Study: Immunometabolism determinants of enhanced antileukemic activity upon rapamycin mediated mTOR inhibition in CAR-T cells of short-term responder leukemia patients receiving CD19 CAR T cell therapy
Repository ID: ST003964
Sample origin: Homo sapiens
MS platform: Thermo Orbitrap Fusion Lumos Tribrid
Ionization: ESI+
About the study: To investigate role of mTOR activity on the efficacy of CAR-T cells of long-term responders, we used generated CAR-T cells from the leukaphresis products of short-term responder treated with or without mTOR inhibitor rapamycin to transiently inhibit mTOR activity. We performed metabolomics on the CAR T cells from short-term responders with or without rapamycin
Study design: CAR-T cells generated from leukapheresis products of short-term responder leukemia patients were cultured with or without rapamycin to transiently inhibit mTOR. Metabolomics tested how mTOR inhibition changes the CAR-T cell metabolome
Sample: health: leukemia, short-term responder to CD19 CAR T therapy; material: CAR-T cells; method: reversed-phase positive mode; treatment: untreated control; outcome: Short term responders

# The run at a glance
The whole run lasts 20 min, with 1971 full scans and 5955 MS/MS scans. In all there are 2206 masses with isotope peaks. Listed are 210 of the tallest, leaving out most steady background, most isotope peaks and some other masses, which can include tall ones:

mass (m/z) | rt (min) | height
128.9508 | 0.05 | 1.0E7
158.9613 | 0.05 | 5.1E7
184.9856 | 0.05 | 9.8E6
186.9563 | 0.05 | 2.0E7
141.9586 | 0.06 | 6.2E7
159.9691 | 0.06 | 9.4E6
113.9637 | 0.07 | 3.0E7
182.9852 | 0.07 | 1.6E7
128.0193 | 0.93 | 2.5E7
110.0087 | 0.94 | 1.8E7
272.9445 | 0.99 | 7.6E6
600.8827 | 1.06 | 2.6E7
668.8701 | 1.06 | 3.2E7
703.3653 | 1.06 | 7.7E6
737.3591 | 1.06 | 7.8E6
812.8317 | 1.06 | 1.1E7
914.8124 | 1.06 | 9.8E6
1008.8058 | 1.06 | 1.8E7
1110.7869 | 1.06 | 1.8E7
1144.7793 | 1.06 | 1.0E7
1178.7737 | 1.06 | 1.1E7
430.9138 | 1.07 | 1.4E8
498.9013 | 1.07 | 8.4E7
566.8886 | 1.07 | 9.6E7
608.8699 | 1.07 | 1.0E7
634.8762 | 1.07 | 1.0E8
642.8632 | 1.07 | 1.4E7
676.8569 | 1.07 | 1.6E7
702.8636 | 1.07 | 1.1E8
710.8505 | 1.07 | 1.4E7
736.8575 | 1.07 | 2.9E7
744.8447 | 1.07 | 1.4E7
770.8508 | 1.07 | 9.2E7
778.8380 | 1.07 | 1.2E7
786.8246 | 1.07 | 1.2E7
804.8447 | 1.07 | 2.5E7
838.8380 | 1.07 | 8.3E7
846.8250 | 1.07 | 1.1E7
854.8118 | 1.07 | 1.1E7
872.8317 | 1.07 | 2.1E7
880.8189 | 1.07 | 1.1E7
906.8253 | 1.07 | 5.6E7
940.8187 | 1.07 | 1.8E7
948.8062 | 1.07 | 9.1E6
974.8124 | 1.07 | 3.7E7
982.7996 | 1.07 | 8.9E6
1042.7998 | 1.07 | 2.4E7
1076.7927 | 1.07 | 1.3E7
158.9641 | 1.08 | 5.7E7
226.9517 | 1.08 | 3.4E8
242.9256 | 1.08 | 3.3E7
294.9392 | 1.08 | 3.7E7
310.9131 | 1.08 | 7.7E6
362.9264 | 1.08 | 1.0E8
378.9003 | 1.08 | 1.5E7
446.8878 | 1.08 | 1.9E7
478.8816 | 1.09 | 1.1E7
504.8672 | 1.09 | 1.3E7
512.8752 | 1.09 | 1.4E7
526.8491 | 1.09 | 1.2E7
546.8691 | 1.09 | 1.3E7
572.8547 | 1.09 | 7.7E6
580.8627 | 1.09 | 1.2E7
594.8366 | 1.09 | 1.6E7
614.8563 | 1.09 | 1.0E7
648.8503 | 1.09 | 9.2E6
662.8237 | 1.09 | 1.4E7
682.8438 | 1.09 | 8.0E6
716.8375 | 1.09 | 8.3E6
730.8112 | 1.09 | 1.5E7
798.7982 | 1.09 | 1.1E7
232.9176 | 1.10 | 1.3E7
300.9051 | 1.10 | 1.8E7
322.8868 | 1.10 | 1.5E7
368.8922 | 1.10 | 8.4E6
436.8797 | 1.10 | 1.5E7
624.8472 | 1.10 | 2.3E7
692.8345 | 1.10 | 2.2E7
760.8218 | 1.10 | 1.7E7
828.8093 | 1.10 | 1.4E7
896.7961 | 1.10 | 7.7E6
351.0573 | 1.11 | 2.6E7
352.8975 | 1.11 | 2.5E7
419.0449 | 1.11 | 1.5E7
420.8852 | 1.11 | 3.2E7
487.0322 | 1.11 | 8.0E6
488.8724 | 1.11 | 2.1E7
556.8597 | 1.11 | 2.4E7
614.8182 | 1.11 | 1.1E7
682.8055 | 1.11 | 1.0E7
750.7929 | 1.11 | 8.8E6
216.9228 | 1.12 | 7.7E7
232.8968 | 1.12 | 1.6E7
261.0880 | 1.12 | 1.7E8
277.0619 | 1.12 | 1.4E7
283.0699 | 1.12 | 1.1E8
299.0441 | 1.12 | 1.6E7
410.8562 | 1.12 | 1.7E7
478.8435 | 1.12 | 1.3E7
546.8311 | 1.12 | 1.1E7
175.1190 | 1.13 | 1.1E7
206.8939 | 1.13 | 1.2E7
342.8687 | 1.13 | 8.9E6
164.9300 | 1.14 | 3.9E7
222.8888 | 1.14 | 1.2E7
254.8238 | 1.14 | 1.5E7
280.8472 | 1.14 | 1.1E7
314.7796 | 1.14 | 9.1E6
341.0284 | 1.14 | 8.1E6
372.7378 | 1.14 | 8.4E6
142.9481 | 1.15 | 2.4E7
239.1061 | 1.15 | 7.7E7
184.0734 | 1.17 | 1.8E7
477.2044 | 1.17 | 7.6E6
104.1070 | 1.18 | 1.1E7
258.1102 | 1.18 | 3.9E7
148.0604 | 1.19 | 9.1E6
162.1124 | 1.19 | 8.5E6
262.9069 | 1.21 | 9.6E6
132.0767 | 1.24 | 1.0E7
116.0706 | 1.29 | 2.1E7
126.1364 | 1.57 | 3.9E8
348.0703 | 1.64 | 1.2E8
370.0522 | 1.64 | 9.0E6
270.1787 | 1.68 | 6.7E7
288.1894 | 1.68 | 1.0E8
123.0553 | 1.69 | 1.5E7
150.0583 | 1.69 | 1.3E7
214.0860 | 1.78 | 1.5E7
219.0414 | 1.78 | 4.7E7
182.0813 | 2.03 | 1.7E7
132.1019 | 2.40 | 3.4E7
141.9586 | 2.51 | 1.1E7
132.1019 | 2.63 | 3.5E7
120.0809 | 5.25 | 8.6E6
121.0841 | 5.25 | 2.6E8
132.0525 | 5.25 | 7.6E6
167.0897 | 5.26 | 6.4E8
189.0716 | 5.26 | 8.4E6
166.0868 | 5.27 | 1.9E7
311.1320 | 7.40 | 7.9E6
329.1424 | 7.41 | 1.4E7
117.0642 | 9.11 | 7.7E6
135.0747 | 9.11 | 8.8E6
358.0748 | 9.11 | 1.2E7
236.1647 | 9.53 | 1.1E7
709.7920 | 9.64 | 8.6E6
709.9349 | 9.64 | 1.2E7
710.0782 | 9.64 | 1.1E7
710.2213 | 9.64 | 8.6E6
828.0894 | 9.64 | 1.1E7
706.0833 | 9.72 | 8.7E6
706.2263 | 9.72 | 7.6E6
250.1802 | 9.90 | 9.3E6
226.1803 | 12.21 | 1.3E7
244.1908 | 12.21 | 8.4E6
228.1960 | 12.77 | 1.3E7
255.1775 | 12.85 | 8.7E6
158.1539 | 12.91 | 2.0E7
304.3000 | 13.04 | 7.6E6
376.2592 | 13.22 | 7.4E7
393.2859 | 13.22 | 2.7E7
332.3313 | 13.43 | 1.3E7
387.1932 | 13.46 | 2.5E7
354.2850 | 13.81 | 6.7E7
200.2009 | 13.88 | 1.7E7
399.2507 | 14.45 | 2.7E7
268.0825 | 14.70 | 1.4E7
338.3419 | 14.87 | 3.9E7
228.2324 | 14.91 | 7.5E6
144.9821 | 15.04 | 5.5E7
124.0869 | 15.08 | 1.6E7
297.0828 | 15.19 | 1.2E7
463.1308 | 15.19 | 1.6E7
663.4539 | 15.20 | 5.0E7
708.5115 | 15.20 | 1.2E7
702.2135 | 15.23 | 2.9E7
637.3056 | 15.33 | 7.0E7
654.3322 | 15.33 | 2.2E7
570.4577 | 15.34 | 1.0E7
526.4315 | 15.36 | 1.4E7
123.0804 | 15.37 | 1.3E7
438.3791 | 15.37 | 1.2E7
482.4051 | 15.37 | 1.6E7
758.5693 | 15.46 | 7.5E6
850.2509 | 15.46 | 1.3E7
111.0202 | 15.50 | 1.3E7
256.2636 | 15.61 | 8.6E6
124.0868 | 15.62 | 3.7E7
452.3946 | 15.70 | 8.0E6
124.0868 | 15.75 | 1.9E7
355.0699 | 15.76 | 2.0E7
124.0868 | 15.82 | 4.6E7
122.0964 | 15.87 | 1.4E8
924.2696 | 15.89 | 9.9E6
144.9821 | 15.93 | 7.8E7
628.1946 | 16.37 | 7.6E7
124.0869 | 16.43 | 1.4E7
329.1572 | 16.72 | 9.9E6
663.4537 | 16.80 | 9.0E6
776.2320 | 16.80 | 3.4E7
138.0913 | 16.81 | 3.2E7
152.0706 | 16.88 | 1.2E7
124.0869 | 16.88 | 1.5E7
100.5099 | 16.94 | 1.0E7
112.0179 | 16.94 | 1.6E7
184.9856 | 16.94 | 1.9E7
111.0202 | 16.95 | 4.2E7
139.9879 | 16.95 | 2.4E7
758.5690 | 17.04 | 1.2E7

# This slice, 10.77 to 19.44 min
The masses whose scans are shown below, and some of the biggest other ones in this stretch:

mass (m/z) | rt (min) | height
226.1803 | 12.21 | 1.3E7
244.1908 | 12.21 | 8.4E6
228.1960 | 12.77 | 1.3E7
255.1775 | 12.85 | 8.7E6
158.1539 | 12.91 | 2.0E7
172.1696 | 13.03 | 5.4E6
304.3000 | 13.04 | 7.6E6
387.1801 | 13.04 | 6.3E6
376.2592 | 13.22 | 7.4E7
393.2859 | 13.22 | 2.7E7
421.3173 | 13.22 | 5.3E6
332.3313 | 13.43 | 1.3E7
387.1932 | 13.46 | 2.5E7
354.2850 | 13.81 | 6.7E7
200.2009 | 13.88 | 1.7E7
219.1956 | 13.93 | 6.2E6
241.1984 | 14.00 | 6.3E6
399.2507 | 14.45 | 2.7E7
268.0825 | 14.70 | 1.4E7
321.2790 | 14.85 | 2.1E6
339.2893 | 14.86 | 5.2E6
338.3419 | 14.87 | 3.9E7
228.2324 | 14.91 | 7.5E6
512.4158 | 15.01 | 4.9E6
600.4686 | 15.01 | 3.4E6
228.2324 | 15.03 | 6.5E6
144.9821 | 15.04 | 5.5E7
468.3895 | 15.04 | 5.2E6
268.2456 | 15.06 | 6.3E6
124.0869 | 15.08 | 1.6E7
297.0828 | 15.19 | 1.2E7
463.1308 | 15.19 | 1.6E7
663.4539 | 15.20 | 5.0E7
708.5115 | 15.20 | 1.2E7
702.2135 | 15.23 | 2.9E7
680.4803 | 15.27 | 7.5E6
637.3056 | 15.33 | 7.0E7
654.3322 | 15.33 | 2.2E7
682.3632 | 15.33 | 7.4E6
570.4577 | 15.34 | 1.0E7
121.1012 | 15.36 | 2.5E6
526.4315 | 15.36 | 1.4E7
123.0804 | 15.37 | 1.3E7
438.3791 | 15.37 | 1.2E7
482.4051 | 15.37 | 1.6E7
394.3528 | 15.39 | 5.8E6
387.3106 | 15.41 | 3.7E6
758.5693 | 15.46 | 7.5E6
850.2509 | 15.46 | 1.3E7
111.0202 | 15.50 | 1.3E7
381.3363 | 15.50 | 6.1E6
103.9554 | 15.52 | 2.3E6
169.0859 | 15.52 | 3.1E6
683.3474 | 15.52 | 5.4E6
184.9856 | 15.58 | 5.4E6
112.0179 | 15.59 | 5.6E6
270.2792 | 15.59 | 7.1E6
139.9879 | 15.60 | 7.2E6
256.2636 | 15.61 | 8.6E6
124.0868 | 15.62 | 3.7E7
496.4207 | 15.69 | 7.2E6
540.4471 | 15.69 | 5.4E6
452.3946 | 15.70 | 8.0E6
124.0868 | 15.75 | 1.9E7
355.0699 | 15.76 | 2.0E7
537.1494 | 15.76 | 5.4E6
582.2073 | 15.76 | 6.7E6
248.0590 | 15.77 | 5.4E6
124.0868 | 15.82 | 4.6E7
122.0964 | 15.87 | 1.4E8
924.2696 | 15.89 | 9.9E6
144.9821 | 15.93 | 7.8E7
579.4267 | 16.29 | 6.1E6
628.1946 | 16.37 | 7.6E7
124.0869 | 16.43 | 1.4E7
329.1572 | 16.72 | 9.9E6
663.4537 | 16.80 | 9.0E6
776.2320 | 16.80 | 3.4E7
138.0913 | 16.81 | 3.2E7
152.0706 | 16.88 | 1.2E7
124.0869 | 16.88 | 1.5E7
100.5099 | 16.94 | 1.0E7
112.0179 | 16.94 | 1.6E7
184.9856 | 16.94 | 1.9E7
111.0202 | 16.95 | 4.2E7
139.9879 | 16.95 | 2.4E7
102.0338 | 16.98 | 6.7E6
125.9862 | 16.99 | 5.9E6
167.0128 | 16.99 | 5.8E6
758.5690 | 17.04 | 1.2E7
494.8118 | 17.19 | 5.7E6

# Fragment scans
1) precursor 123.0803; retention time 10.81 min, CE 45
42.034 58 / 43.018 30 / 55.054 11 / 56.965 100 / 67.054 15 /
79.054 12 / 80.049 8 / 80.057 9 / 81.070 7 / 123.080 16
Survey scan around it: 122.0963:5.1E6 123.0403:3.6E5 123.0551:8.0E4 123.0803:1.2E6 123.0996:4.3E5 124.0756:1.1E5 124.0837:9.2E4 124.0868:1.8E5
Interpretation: C8H11O+; most likely C8H10O as [M+H]+. No structure assigned. Some main peaks are unassigned, so the spectrum may be mixed.

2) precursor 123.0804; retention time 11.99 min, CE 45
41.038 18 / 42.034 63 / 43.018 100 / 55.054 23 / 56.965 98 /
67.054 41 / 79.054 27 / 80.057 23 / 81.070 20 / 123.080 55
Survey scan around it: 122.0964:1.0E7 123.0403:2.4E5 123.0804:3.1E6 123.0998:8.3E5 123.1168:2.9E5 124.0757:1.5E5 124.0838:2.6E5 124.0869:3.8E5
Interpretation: C8H11O+; most likely C8H10O as [M+H]+. No structure assigned. Confidence 0.75.
Fragment ions:
  123.080 C8H11O+ precursor
  81.070 C6H9+ loss of C2H2O
  79.054 C6H7+ loss of C2H4O
  67.054 C5H7+ loss of C3H4O
  55.054 C4H7+ loss of C4H4O
  43.018 C2H3O+ loss of C6H8
  41.038 C3H5+ loss of C5H6O

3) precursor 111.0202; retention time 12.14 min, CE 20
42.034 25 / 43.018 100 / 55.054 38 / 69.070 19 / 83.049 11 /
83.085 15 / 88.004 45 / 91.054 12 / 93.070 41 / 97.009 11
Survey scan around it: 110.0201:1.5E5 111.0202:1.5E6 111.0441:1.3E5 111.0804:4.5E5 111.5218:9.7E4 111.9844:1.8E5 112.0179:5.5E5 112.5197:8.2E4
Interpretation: Fragments with one fitting formula: 43.018 C2H3O+. No formula scored well. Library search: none.

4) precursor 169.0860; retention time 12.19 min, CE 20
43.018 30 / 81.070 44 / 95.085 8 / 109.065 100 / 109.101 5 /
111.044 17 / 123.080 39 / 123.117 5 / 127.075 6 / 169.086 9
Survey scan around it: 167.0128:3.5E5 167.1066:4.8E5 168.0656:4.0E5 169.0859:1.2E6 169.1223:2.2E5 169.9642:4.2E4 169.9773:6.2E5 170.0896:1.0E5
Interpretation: Ion formula C9H13O3+; adduct and structure open. Confidence 1.00.
Fragment ions:
  169.086 C9H13O3+ precursor
  127.075 C7H11O2+ loss of C2H2O
  123.080 C8H11O+ loss of CH2O2
  111.044 C6H7O2+ loss of C3H6O
  109.065 C7H9O+ loss of C2H4O2
  95.085 C7H11+ loss of C2H2O3
  81.070 C6H9+ loss of C3H4O3
  43.018 C2H3O+ loss of C7H10O2

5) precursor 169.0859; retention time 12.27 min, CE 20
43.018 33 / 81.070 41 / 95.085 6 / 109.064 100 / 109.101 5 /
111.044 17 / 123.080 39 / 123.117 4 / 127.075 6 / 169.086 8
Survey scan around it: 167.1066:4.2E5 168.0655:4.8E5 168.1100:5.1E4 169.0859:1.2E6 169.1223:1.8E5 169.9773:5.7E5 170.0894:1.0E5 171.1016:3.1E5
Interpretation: C9H13O3+; most likely C9H12O3 as [M+H]+. No structure assigned. Confidence 0.83.
Fragment ions:
  169.086 C9H13O3+ precursor
  127.075 C7H11O2+ loss of C2H2O
  123.080 C8H11O+ loss of CH2O2
  111.044 C6H7O2+ loss of C3H6O
  109.064 C7H9O+ loss of C2H4O2
  95.085 C7H11+ loss of C2H2O3
  81.070 C6H9+ loss of C3H4O3
  43.018 C2H3O+ loss of C7H10O2
Possible structures for C9H12O3 [M+H]+ (probability):
  3-methyl-2-(3-oxobutyl)-2H-furan-5-one, CC(=O)CCC1OC(=O)C=C1C 27%
  3,5-dimethyl-5-(2-oxopropyl)furan-2-one, CC(=O)CC1(C)C=C(C)C(=O)O1 14%
  CC(=O)CCC1=C(C)COC1=O (in silico) 5%
  none of these 54%

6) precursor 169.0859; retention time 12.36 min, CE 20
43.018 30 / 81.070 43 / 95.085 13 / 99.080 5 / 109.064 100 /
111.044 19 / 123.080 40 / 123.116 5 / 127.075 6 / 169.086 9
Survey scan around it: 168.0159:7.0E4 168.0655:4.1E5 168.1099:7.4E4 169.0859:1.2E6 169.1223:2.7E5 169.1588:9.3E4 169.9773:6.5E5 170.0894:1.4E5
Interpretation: C9H13O3+; most likely C9H12O3 as [M+H]+. No structure assigned. Confidence 0.83.
Fragment ions:
  169.086 C9H13O3+ precursor
  127.075 C7H11O2+ loss of C2H2O
  123.080 C8H11O+ loss of CH2O2
  111.044 C6H7O2+ loss of C3H6O
  109.064 C7H9O+ loss of C2H4O2
  99.080 C6H11O+ loss of C3H2O2
  95.085 C7H11+ loss of C2H2O3
  81.070 C6H9+ loss of C3H4O3
  43.018 C2H3O+ loss of C7H10O2
Possible structures for C9H12O3 [M+H]+ (probability):
  3-methyl-2-(3-oxobutyl)-2H-furan-5-one, CC(=O)CCC1OC(=O)C=C1C 27%
  3,5-dimethyl-5-(2-oxopropyl)furan-2-one, CC(=O)CC1(C)C=C(C)C(=O)O1 14%
  CC(=O)CCC1=C(C)COC1=O (in silico) 5%
  none of these 54%

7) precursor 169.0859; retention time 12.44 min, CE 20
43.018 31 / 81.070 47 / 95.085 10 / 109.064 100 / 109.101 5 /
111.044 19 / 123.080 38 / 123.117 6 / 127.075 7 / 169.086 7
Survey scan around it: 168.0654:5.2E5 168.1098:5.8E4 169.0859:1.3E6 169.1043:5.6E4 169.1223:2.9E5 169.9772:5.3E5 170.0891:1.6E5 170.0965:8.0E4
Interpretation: C9H13O3+; most likely C9H12O3 as [M+H]+. No structure assigned. Confidence 0.83.
Fragment ions:
  169.086 C9H13O3+ precursor
  127.075 C7H11O2+ loss of C2H2O
  123.080 C8H11O+ loss of CH2O2
  111.044 C6H7O2+ loss of C3H6O
  109.064 C7H9O+ loss of C2H4O2
  95.085 C7H11+ loss of C2H2O3
  81.070 C6H9+ loss of C3H4O3
  43.018 C2H3O+ loss of C7H10O2
Possible structures for C9H12O3 [M+H]+ (probability):
  3-methyl-2-(3-oxobutyl)-2H-furan-5-one, CC(=O)CCC1OC(=O)C=C1C 27%
  3,5-dimethyl-5-(2-oxopropyl)furan-2-one, CC(=O)CC1(C)C=C(C)C(=O)O1 14%
  CC(=O)CCC1=C(C)COC1=O (in silico) 5%
  none of these 54%

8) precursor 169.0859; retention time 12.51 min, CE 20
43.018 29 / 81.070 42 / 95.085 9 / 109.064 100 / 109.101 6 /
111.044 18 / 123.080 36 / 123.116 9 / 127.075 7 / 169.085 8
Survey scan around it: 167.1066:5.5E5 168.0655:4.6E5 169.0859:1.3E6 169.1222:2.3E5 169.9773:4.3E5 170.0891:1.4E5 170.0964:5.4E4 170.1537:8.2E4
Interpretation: C9H13O3+; most likely C9H12O3 as [M+H]+. No structure assigned. Confidence 0.83.
Fragment ions:
  169.085 C9H13O3+ precursor
  127.075 C7H11O2+ loss of C2H2O
  123.080 C8H11O+ loss of CH2O2
  111.044 C6H7O2+ loss of C3H6O
  109.064 C7H9O+ loss of C2H4O2
  95.085 C7H11+ loss of C2H2O3
  81.070 C6H9+ loss of C3H4O3
  43.018 C2H3O+ loss of C7H10O2
Possible structures for C9H12O3 [M+H]+ (probability):
  3-methyl-2-(3-oxobutyl)-2H-furan-5-one, CC(=O)CCC1OC(=O)C=C1C 27%
  3,5-dimethyl-5-(2-oxopropyl)furan-2-one, CC(=O)CC1(C)C=C(C)C(=O)O1 14%
  CC(=O)CCC1=C(C)COC1=O (in silico) 5%
  none of these 54%

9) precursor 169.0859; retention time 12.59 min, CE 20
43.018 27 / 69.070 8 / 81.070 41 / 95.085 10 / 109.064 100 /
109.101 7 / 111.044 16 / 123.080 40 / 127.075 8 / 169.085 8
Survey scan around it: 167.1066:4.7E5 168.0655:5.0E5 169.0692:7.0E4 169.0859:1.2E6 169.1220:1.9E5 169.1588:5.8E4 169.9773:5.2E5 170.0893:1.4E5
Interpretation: C9H13O3+; most likely C9H12O3 as [M+H]+. No structure assigned. Confidence 0.83.
Fragment ions:
  169.085 C9H13O3+ precursor
  127.075 C7H11O2+ loss of C2H2O
  123.080 C8H11O+ loss of CH2O2
  111.044 C6H7O2+ loss of C3H6O
  109.064 C7H9O+ loss of C2H4O2
  95.085 C7H11+ loss of C2H2O3
  81.070 C6H9+ loss of C3H4O3
  69.070 C5H9+ loss of C4H4O3
  43.018 C2H3O+ loss of C7H10O2
Possible structures for C9H12O3 [M+H]+ (probability):
  3-methyl-2-(3-oxobutyl)-2H-furan-5-one, CC(=O)CCC1OC(=O)C=C1C 27%
  3,5-dimethyl-5-(2-oxopropyl)furan-2-one, CC(=O)CC1(C)C=C(C)C(=O)O1 14%
  CC(=O)CCC1=C(C)COC1=O (in silico) 5%
  none of these 54%

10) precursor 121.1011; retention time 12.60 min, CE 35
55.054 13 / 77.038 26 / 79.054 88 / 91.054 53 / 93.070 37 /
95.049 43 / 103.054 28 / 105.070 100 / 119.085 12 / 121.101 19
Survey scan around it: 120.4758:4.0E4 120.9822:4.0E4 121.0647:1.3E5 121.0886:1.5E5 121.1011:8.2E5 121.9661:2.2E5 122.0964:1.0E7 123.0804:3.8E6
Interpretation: Ion formula C9H13+; adduct and structure open. Confidence 1.00. Likely class: Benzene and substituted derivatives.
Fragment ions:
  121.101 C9H13+ precursor
  105.070 C8H9+ loss of CH4
  93.070 C7H9+ loss of C2H4
  91.054 C7H7+ loss of C2H6
  79.054 C6H7+ loss of C3H6
  77.038 C6H5+ loss of C3H8
  55.054 C4H7+ loss of C5H6

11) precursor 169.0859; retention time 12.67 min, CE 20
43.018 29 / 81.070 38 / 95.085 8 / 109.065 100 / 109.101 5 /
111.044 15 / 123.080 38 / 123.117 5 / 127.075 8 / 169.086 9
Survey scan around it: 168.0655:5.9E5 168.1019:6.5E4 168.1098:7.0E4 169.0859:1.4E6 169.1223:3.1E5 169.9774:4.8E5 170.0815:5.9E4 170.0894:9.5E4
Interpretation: C9H13O3+; most likely C9H12O3 as [M+H]+. No structure assigned. Confidence 0.83.
Fragment ions:
  169.086 C9H13O3+ precursor
  127.075 C7H11O2+ loss of C2H2O
  123.080 C8H11O+ loss of CH2O2
  111.044 C6H7O2+ loss of C3H6O
  109.065 C7H9O+ loss of C2H4O2
  95.085 C7H11+ loss of C2H2O3
  81.070 C6H9+ loss of C3H4O3
  43.018 C2H3O+ loss of C7H10O2
Possible structures for C9H12O3 [M+H]+ (probability):
  3-methyl-2-(3-oxobutyl)-2H-furan-5-one, CC(=O)CCC1OC(=O)C=C1C 27%
  3,5-dimethyl-5-(2-oxopropyl)furan-2-one, CC(=O)CC1(C)C=C(C)C(=O)O1 14%
  CC(=O)CCC1=C(C)COC1=O (in silico) 5%
  none of these 54%

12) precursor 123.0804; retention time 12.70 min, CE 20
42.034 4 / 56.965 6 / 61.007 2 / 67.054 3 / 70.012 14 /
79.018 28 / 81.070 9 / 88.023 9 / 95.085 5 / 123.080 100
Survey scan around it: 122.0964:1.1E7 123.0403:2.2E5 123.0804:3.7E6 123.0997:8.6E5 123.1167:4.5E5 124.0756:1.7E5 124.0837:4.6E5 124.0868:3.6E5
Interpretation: C8H11O+; most likely C8H10O as [M+H]+. No structure assigned. Confidence 0.96.
Fragment ions:
  123.080 C8H11O+ precursor
  95.085 C7H11+ loss of CO
  81.070 C6H9+ loss of C2H2O
  79.018 C5H3O+ loss of C3H8
  67.054 C5H7+ loss of C3H4O

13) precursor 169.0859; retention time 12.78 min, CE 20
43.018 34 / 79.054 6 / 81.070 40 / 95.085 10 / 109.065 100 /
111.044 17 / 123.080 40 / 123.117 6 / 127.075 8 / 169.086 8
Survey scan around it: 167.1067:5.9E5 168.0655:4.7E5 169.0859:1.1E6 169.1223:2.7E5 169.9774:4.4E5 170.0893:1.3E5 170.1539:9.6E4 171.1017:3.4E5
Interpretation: C9H13O3+; most likely C9H12O3 as [M+H]+. No structure assigned. Confidence 0.83.
Fragment ions:
  169.086 C9H13O3+ precursor
  127.075 C7H11O2+ loss of C2H2O
  123.080 C8H11O+ loss of CH2O2
  111.044 C6H7O2+ loss of C3H6O
  109.065 C7H9O+ loss of C2H4O2
  95.085 C7H11+ loss of C2H2O3
  81.070 C6H9+ loss of C3H4O3
  79.054 C6H7+ loss of C3H6O3
  43.018 C2H3O+ loss of C7H10O2
Possible structures for C9H12O3 [M+H]+ (probability):
  3-methyl-2-(3-oxobutyl)-2H-furan-5-one, CC(=O)CCC1OC(=O)C=C1C 27%
  3,5-dimethyl-5-(2-oxopropyl)furan-2-one, CC(=O)CC1(C)C=C(C)C(=O)O1 14%
  CC(=O)CCC1=C(C)COC1=O (in silico) 5%
  none of these 54%

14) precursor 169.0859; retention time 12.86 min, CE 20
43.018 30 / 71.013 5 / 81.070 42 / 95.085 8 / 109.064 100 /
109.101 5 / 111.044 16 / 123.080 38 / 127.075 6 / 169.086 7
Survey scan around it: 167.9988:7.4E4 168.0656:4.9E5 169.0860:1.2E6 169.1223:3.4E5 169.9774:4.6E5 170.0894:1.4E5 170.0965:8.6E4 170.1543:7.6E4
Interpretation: C9H13O3+; most likely C9H12O3 as [M+H]+. No structure assigned. Confidence 0.83.
Fragment ions:
  169.086 C9H13O3+ precursor
  127.075 C7H11O2+ loss of C2H2O
  123.080 C8H11O+ loss of CH2O2
  111.044 C6H7O2+ loss of C3H6O
  109.064 C7H9O+ loss of C2H4O2
  95.085 C7H11+ loss of C2H2O3
  81.070 C6H9+ loss of C3H4O3
  71.013 C3H3O2+ loss of C6H10O
  43.018 C2H3O+ loss of C7H10O2
Possible structures for C9H12O3 [M+H]+ (probability):
  3-methyl-2-(3-oxobutyl)-2H-furan-5-one, CC(=O)CCC1OC(=O)C=C1C 27%
  3,5-dimethyl-5-(2-oxopropyl)furan-2-one, CC(=O)CC1(C)C=C(C)C(=O)O1 14%
  CC(=O)CCC1=C(C)COC1=O (in silico) 5%
  none of these 54%

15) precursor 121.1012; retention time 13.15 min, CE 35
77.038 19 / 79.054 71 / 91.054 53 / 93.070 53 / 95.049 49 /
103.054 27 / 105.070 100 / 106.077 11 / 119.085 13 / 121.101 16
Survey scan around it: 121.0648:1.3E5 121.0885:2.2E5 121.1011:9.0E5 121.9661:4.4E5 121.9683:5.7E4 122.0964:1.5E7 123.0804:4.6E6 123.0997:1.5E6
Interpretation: Ion formula C9H13+; adduct and structure open. Confidence 1.00.
Fragment ions:
  121.101 C9H13+ precursor
  106.077 C8H10+•
  105.070 C8H9+ loss of CH4
  93.070 C7H9+ loss of C2H4
  91.054 C7H7+ loss of C2H6
  79.054 C6H7+ loss of C3H6
  77.038 C6H5+ loss of C3H8

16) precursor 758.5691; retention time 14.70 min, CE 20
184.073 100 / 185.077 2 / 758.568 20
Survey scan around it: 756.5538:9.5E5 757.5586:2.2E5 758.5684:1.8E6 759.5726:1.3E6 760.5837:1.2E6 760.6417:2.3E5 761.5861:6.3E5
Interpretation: A weak lead: PC 34:2, C42H80NO8P, [M+H]+. A better scan would help confirm this. Confidence 0.50.
Fragment ions:
  758.568 C42H81NO8P+ precursor
  184.073 C5H15NO4P+

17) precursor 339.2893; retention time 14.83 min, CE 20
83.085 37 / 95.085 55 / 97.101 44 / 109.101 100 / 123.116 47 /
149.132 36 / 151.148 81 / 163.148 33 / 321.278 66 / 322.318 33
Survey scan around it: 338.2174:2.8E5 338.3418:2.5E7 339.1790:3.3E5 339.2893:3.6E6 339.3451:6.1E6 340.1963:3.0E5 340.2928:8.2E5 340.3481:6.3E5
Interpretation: Ion formula C21H39O3+; adduct and structure open. Confidence 0.99.
Fragment ions:
  321.278 C21H37O2+ loss of H2O
  163.148 C12H19+ loss of C9H20O3
  151.148 C11H19+ loss of C10H20O3
  149.132 C11H17+ loss of C10H22O3
  123.116 C9H15+
  109.101 C8H13+
  97.101 C7H13+
  95.085 C7H11+
  83.085 C6H11+

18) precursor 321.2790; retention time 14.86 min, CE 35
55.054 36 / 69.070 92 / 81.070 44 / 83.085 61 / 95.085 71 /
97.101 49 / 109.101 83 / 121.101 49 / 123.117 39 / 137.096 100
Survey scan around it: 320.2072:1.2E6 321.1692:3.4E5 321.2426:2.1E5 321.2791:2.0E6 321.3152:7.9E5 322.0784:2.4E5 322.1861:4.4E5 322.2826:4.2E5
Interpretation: Ion formula C21H37O2+; adduct and structure open. Confidence 0.98.
Fragment ions:
  137.096 C9H13O+ loss of C12H24O
  123.117 C9H15+ loss of C12H22O2
  121.101 C9H13+
  109.101 C8H13+
  97.101 C7H13+
  95.085 C7H11+
  83.085 C6H11+
  81.070 C6H9+
  69.070 C5H9+
  55.054 C4H7+

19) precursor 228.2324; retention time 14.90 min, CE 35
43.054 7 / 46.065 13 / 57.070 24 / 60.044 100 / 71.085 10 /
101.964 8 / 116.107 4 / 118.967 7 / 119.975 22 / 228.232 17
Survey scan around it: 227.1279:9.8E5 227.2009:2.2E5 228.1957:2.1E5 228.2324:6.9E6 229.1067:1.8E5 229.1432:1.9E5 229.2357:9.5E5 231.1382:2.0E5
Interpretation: C14H30NO+; most likely C14H29NO as [M+H]+. No structure assigned. Confidence 0.98.
Fragment ions:
  228.232 C14H30NO+ precursor
  71.085 C5H11+ loss of C9H19NO
  60.044 C2H6NO+ loss of C12H24
  57.070 C4H9+ loss of C10H21NO
  46.065 C2H8N+ loss of C12H22O
  43.054 C3H7+ loss of C11H23NO
Possible structures for C14H29NO [M+H]+ (probability):
  N-dodecylacetamide, CCCCCCCCCCCCNC(C)=O 41%
  none of these 59%

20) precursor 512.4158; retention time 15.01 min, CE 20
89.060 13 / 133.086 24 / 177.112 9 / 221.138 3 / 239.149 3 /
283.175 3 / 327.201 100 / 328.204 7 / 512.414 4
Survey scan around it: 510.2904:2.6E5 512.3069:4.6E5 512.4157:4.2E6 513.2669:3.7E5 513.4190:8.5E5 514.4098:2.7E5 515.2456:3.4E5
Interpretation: C26H58NO8+; most likely C26H54O8 as [M+NH4]+. No structure assigned. Confidence 0.96. Likely class: Organooxygen compounds.
Fragment ions:
  512.414 C26H58NO8+ precursor
  327.201 C14H31O8+ loss of C12H27N
  177.112 C8H17O4+
  133.086 C6H13O3+
  89.060 C4H9O2+
Possible structures for C26H54O8 [M+NH4]+ (probability):
  Dodecylheptaglycol, CCCCCCCCCCCCOCCOCCOCCOCCOCCOCCOCCO 18%
  CCCCCCCCCCC(C)OCCOCCOCCOCCOCCOCCOCCO (in silico) 7%
  CCCCCCCC(CCCC)OCCOCCOCCOCCOCCOCCOCCO 6%
  none of these 69%

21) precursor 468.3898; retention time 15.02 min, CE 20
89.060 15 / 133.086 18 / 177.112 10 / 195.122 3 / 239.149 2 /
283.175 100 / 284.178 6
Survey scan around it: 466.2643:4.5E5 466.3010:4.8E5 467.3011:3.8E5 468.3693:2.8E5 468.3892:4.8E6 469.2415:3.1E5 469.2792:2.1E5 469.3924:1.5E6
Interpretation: C24H54NO7+; most likely C24H50O7 as [M+NH4]+. No structure assigned. Confidence 0.97. Likely class: Organooxygen compounds.
Fragment ions:
  283.175 C12H27O7+ loss of C12H27N
Possible structures for C24H50O7 [M+NH4]+ (probability):
  Hexaethylene glycol monododecyl ether, CCCCCCCCCCCCOCCOCCOCCOCCOCCOCCO 45%
  CCCCCCCCCCC(C)OCCOCCOCCOCCOCCOCCO (in silico) 4%
  CCCCCCCC(CCCC)OCCOCCOCCOCCOCCOCCO 3%
  none of these 48%

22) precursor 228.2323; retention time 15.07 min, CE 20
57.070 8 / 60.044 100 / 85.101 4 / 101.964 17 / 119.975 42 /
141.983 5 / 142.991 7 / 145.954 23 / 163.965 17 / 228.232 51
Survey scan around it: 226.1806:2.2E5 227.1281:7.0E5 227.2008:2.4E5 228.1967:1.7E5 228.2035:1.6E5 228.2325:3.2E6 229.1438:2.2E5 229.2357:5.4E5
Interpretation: C14H30NO+; most likely C14H29NO as [M+H]+. No structure assigned. Confidence 0.93.
Fragment ions:
  228.232 C14H30NO+ precursor
  85.101 C6H13+ loss of C8H17NO
  60.044 C2H6NO+ loss of C12H24
  57.070 C4H9+ loss of C10H21NO
Possible structures for C14H29NO [M+H]+ (probability):
  N-dodecylacetamide, CCCCCCCCCCCCNC(C)=O 36%
  none of these 64%

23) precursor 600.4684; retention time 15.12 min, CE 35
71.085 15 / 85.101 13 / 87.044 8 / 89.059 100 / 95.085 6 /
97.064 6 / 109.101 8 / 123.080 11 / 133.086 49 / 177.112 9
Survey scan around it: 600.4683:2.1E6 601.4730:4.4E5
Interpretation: C30H62O10, [M+NH4]+: Polidocanol or an isomer (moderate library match). O(CCOCCCCCCCCCCCC)CCOCCOCCOCCOCCOCCOCCOCCO Branching and double-bond position are not determined by this spectrum.
Fragment ions:
  177.112 C8H17O4+
  133.086 C6H13O3+
  89.059 C4H9O2+
  87.044 C4H7O2+
  85.101 C6H13+
  71.085 C5H11+

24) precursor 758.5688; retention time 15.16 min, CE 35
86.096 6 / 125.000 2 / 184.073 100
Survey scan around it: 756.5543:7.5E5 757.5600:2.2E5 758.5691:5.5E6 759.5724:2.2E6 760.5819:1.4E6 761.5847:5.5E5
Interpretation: Lipid PC 34:2 (C42H80NO8P, [M+H]+); chains and positions are not fixed. Confidence 0.99.
Fragment ions:
  184.073 C5H15NO4P+
  86.096 C5H12N+

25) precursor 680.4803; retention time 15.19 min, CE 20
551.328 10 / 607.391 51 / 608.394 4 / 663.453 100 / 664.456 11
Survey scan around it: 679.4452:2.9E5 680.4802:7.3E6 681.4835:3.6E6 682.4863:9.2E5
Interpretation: Ion formula C42H67NO4P+; adduct and structure open. This ion alone may not settle the call. Confidence 0.95.
Fragment ions:
  663.453 C42H64O4P+ loss of NH3
  607.391 C38H56O4P+ loss of C4H11N
  551.328 C34H48O4P+ loss of C8H19N

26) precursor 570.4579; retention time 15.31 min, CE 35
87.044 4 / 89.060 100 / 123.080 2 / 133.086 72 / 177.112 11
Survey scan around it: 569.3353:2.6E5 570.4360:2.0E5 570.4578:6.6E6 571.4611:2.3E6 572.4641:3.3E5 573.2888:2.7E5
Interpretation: C29H64NO9+; most likely C29H60O9 as [M+NH4]+. No structure assigned. Confidence 0.96. Likely class: Organooxygen compounds.
Fragment ions:
  177.112 C8H17O4+
  133.086 C6H13O3+
  89.060 C4H9O2+
Possible structures for C29H60O9 [M+NH4]+ (probability):
  CCCCCCCCCCCC(C)OCCOCCOCCOCCOCCOCCOCCOCCO 26%
  CCCCCCCCCCCCCOCCOCCOCCOCCOCCOCCOCCOCCO 14%
  CCCCCCCCCCC(CC)OCCOCCOCCOCCOCCOCCOCCOCCO (in silico) 4%
  CCCCCCC(CCCCCC)OCCOCCOCCOCCOCCOCCOCCOCCO (in silico) 3%
  none of these 53%

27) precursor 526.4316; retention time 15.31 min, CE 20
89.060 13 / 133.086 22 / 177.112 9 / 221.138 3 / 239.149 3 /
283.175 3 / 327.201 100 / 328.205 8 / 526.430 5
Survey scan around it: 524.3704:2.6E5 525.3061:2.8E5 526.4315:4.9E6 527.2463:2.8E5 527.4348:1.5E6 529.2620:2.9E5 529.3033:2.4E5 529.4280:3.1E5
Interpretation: C27H60NO8+; most likely C27H56O8 as [M+NH4]+. No structure assigned. Confidence 0.91.
Fragment ions:
  526.430 C27H60NO8+ precursor
  327.201 C14H31O8+ loss of C13H29N

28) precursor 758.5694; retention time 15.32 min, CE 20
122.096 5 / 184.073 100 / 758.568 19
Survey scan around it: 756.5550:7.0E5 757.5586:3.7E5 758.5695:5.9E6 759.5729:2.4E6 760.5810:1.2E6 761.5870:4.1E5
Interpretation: C42H81NO8P+; most likely C42H80NO8P as [M+H]+. No structure assigned. Confidence 0.95.
Fragment ions:
  758.568 C42H81NO8P+ precursor
  184.073 C5H15NO4P+
  122.096 C8H12N+

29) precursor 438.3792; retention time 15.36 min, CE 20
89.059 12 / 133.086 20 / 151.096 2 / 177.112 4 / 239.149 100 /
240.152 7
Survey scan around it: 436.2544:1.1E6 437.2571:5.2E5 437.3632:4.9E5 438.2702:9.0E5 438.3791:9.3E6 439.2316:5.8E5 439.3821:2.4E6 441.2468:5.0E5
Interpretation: C23H52NO6+; most likely C23H48O6 as [M+NH4]+. No structure assigned. Confidence 0.94. Likely class: Organooxygen compounds.
Fragment ions:
  239.149 C10H23O6+ loss of C13H29N
Possible structures for C23H48O6 [M+NH4]+ (probability):
  2-[2-[2-[2-(2-tridecoxyethoxy)ethoxy]ethoxy]ethoxy]ethanol, CCCCCCCCCCCCCOCCOCCOCCOCCOCCO 16%
  CCCCCCCCCCCC(C)OCCOCCOCCOCCOCCO (in silico) 12%
  none of these 72%

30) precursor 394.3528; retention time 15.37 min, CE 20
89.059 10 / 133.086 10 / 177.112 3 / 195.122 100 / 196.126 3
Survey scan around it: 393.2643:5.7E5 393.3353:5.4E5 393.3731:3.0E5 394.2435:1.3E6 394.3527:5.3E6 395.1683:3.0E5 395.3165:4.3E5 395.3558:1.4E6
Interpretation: C21H48NO5+; most likely C21H44O5 as [M+NH4]+. No structure assigned. Confidence 0.95. Likely class: Organooxygen compounds.
Fragment ions:
  195.122 C8H19O5+ loss of C13H29N
Possible structures for C21H44O5 [M+NH4]+ (probability):
  2-[2-[2-(2-tridecoxyethoxy)ethoxy]ethoxy]ethanol, CCCCCCCCCCCCCOCCOCCOCCOCCO 43%
  2-[2-[2-(2-tridecan-7-yloxyethoxy)ethoxy]ethoxy]ethanol, CCCCCCC(CCCCCC)OCCOCCOCCOCCO 3%
  CCCCCCCCCCCC(C)OCCOCCOCCOCCO (in silico) 3%
  none of these 51%

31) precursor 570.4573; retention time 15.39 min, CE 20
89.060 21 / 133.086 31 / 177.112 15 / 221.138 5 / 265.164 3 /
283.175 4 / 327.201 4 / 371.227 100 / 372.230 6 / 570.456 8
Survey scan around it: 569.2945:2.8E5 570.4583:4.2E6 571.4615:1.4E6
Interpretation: C29H64NO9+; most likely C29H60O9 as [M+NH4]+. No structure assigned. Confidence 0.95.
Fragment ions:
  570.456 C29H64NO9+ precursor
  371.227 C16H35O9+ loss of C13H29N
  327.201 C14H31O8+
  283.175 C12H27O7+
  221.138 C10H21O5+
  177.112 C8H17O4+
  133.086 C6H13O3+
  89.060 C4H9O2+
Possible structures for C29H60O9 [M+NH4]+ (probability):
  CCCCCCCCCCCC(C)OCCOCCOCCOCCOCCOCCOCCOCCO 23%
  CCCCCCCCCCCCCOCCOCCOCCOCCOCCOCCOCCOCCO 6%
  CCCCCCC(CCCCCC)OCCOCCOCCOCCOCCOCCOCCOCCO (in silico) 3%
  none of these 68%

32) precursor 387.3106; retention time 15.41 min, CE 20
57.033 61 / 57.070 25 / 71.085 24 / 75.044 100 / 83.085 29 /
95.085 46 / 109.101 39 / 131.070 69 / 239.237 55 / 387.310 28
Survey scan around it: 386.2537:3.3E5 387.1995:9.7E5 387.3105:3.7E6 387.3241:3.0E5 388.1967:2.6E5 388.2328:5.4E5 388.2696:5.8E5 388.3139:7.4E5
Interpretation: Ion formula C22H43O5+; adduct and structure open. Confidence 0.96.
Fragment ions:
  387.310 C22H43O5+ precursor
  239.237 C16H31O+ loss of C6H12O4
  131.070 C6H11O3+
  109.101 C8H13+
  95.085 C7H11+
  83.085 C6H11+
  75.044 C3H7O2+
  71.085 C5H11+
  57.070 C4H9+
  57.033 C3H5O+
Possible structures for C22H44O6 [M+H-H2O]+ (probability):
  [3-(2,3-dihydroxypropoxy)-2-hydroxypropyl] hexadecanoate, CCCCCCCCCCCCCCCC(=O)OCC(O)COCC(O)CO 5%
  none of these 95%

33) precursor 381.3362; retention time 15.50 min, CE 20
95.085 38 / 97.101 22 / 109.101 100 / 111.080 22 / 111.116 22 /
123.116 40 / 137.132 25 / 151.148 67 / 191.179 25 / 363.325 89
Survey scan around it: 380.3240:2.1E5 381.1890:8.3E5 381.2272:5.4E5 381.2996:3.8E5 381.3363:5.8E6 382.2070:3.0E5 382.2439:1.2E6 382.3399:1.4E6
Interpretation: Level 3: related to FA 22:1, with +C2H2O (+42.0106 Da). So [M+H]+ of C24H44O3. The scaffold is a hypothesis.
Fragment ions:
  363.325 C24H43O2+ loss of H2O
  191.179 C14H23+ loss of C10H22O3
  151.148 C11H19+
  137.132 C10H17+
  123.116 C9H15+
  111.116 C8H15+
  111.080 C7H11O+
  109.101 C8H13+
  97.101 C7H13+
  95.085 C7H11+

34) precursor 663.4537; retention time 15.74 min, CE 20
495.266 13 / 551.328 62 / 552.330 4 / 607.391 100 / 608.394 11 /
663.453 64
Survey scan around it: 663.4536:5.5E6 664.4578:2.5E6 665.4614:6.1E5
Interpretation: Level 3: C42H63O4P | [M+H]+ | Tris(2,4-di-tert-butylphenyl)phosphate or isomer | CC(C)(C)c1ccc(OP(=O)(Oc2ccc(C(C)(C)C)cc2C(C)(C)C)Oc2ccc(C(C)(C)C)cc2C(C)(C)C)c(C(C)(C)C)c1. Compound class: Organic acids and derivatives > Organic phosphoric acids and derivatives.
Fragment ions:
  663.453 C42H64O4P+ precursor
  607.391 C38H56O4P+ loss of C4H8
  551.328 C34H48O4P+ loss of C8H16
  495.266 C30H40O4P+ loss of C12H24

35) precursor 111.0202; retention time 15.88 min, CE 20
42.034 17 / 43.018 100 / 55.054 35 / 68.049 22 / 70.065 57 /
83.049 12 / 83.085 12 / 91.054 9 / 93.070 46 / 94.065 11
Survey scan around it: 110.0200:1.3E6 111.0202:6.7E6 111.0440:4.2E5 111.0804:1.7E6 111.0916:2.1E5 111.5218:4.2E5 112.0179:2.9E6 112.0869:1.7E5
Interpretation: Fragments with one fitting formula: 43.018 C2H3O+. No formula scored well. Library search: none.

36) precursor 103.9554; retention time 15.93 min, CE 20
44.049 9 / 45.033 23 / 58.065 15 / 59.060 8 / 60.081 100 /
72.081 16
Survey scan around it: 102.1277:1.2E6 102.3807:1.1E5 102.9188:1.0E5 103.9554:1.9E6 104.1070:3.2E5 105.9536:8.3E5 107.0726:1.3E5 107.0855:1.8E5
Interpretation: No formula scored well. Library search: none.

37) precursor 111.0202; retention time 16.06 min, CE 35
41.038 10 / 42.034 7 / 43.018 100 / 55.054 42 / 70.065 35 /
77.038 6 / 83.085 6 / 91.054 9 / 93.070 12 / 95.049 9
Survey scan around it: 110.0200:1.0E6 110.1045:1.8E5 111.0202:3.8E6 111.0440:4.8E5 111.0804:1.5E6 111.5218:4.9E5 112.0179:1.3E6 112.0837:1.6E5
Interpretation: Fragments with one fitting formula: 43.018 C2H3O+. No formula scored well. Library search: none.

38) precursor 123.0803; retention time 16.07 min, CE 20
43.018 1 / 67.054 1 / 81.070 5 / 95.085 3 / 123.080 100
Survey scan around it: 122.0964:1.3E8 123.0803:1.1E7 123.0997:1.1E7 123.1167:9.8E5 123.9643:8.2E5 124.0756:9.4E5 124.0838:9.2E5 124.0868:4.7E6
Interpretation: C8H11O+; most likely C8H10O as [M+H]+. No structure assigned. Confidence 0.82. The spectrum may be mixed.
Fragment ions:
  123.080 C8H11O+ precursor
  95.085 C7H11+ loss of CO
  81.070 C6H9+ loss of C2H2O
  67.054 C5H7+ loss of C3H4O
  43.018 C2H3O+ loss of C6H8
Possible structures for C8H10O [M+H]+ (probability):
  2-Methylbenzyl alcohol, Cc1ccccc1CO 5%
  3-methylbenzyl alcohol, Cc1cccc(CO)c1 4%
  2-Phenylethanol, OCCc1ccccc1 4%
  1-Phenylethanol, CC(O)c1ccccc1 3%
  none of these 84%

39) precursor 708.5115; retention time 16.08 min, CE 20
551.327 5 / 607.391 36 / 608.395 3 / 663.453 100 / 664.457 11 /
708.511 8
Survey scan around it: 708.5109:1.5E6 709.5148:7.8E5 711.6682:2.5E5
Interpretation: Mass differences fit C2H7N to 663.453. Tentative formulas, best first: C44H71NO4P+, score 0.29. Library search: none.

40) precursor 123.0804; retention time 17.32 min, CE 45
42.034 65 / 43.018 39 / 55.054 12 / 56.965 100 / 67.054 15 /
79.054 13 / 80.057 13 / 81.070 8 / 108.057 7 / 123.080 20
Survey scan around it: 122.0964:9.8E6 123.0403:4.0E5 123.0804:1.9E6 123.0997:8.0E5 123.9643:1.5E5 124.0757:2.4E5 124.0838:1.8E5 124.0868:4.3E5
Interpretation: C8H11O+; most likely C8H10O as [M+H]+. No structure assigned. Some main peaks are unassigned, so the spectrum may be mixed.

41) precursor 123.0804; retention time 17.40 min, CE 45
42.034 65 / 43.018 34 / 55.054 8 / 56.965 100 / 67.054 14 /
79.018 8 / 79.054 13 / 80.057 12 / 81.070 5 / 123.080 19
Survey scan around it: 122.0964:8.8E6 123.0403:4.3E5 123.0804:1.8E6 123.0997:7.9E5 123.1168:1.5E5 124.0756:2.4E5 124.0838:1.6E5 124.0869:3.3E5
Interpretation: C8H11O+; most likely C8H10O as [M+H]+. No structure assigned. Some main peaks are unassigned, so the spectrum may be mixed.

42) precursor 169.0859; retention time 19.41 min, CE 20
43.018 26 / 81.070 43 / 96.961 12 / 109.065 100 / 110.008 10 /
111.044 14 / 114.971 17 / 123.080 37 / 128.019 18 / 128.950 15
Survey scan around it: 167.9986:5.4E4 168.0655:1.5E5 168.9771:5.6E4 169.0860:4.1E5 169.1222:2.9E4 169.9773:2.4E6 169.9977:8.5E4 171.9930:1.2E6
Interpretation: C9H13O3+; most likely C9H12O3 as [M+H]+. No structure assigned. Confidence 0.82.
Fragment ions:
  123.080 C8H11O+ loss of CH2O2
  111.044 C6H7O2+ loss of C3H6O
  109.065 C7H9O+ loss of C2H4O2
  81.070 C6H9+ loss of C3H4O3
  43.018 C2H3O+ loss of C7H10O2
Possible structures for C9H12O3 [M+H]+ (probability):
  3-methyl-2-(3-oxobutyl)-2H-furan-5-one, CC(=O)CCC1OC(=O)C=C1C 27%
  3,5-dimethyl-5-(2-oxopropyl)furan-2-one, CC(=O)CC1(C)C=C(C)C(=O)O1 14%
  CC(=O)CCC1=C(C)COC1=O (in silico) 5%
  none of these 54%

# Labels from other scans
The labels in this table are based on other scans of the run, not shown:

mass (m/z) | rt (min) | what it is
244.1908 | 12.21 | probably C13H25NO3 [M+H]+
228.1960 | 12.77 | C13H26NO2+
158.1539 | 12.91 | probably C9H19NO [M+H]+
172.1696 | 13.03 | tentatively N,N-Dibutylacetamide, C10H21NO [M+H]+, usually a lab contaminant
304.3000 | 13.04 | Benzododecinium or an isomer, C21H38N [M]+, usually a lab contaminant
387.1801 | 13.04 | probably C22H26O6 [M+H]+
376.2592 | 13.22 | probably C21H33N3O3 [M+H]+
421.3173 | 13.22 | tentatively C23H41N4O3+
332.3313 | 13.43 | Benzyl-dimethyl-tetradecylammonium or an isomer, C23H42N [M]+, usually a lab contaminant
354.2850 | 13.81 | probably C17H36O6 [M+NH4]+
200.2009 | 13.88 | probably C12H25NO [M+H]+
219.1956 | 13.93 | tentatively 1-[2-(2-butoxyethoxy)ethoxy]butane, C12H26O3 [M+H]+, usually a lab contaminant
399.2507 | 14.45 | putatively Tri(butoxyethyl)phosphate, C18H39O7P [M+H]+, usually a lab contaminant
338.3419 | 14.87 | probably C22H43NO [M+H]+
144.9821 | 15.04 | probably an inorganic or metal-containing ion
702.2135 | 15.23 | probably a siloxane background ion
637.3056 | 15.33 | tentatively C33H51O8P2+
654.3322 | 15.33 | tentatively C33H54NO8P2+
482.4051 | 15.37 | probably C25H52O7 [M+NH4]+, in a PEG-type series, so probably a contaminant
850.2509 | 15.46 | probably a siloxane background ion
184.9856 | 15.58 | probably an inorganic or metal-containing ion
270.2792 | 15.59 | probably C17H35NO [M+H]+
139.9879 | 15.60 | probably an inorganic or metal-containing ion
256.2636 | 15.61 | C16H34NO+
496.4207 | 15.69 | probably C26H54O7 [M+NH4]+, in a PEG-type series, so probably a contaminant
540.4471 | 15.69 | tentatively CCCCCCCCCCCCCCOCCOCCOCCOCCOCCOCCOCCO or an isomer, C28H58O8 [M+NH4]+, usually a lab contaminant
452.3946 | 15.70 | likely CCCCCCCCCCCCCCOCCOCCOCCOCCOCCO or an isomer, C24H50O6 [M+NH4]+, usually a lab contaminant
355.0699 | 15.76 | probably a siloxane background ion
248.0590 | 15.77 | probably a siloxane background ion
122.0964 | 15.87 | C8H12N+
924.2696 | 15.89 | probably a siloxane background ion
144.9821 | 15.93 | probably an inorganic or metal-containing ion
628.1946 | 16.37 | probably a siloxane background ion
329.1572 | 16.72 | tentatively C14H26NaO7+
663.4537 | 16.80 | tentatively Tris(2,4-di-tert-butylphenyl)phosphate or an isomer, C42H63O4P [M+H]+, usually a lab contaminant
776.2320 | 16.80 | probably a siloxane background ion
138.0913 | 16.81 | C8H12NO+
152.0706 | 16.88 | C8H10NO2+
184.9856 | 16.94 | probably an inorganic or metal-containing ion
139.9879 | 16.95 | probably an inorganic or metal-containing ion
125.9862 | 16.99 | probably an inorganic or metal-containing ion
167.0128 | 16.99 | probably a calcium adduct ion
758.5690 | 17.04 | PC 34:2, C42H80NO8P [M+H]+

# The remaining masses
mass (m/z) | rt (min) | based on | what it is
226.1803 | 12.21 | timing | probably [M+H-H2O]+ of the molecule that gives 244.1908 (C13H25NO3)
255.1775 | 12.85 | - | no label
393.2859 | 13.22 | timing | probably [M+NH4]+ of the molecule that gives 376.2592 (C21H33N3O3)
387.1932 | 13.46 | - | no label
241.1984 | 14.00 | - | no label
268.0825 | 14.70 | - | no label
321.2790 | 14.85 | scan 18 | C21H37O2+
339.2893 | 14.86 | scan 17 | C21H39O3+
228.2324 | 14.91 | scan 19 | probably C14H29NO [M+H]+
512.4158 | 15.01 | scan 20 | probably C26H54O8 [M+NH4]+, in a PEG-type series, so probably a contaminant
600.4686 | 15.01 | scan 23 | tentatively Polidocanol or an isomer, C30H62O10 [M+NH4]+, usually a lab contaminant
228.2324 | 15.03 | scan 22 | probably C14H29NO [M+H]+
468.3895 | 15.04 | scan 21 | probably C24H50O7 [M+NH4]+, in a PEG-type series, so probably a contaminant
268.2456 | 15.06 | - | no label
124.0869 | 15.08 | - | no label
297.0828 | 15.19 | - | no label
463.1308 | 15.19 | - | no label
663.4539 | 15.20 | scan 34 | tentatively Tris(2,4-di-tert-butylphenyl)phosphate or an isomer, C42H63O4P [M+H]+, usually a lab contaminant
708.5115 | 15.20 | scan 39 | no label
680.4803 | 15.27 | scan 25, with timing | probably [M+NH4]+ of the molecule that gives 663.4539 (tentatively Tris(2,4-di-tert-butylphenyl)phosphate or an isomer), usually a lab contaminant
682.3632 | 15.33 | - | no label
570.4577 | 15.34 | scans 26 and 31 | probably C29H60O9 [M+NH4]+, in a PEG-type series, so probably a contaminant
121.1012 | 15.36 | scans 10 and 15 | C9H13+
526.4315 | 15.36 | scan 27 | probably C27H56O8 [M+NH4]+, in a PEG-type series, so probably a contaminant
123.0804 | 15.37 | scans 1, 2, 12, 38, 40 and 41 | probably C8H10O [M+H]+ (the spectrum may be mixed)
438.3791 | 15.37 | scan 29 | probably C23H48O6 [M+NH4]+, in a PEG-type series, so probably a contaminant
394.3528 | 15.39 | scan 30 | probably C21H44O5 [M+NH4]+, in a PEG-type series, so probably a contaminant
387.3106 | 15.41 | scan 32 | C22H43O5+
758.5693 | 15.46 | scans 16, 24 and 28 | PC 34:2, C42H80NO8P [M+H]+
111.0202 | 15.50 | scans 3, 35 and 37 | no label
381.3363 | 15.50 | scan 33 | probably C24H44O3 [M+H]+
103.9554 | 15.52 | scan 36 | no label
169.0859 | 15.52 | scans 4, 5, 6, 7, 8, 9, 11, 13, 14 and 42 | probably C9H12O3 [M+H]+
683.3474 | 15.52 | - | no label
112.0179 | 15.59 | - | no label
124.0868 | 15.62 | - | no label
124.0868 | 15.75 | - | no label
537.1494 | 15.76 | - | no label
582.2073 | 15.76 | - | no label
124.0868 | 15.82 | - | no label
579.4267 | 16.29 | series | probably an ethoxylated polymer, in a series 44.026 Da apart in neutral mass
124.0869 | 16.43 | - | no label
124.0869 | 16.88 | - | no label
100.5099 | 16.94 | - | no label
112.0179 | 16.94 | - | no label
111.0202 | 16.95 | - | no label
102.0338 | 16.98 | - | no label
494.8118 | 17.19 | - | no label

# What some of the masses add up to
- At 12.21 min, 2 masses probably come from one molecule, C13H25NO3: 244.1908 [M+H]+ and 226.1803 [M+H-H2O]+.
- At 13.22 min, 2 masses probably come from one molecule, C21H33N3O3: 376.2592 [M+H]+ and 393.2859 [M+NH4]+.
- At 15.20 min, 2 masses probably come from one molecule, tentatively Tris(2,4-di-tert-butylphenyl)phosphate or an isomer (C42H63O4P), usually a lab contaminant: 663.4539 [M+H]+ and 680.4803 [M+NH4]+.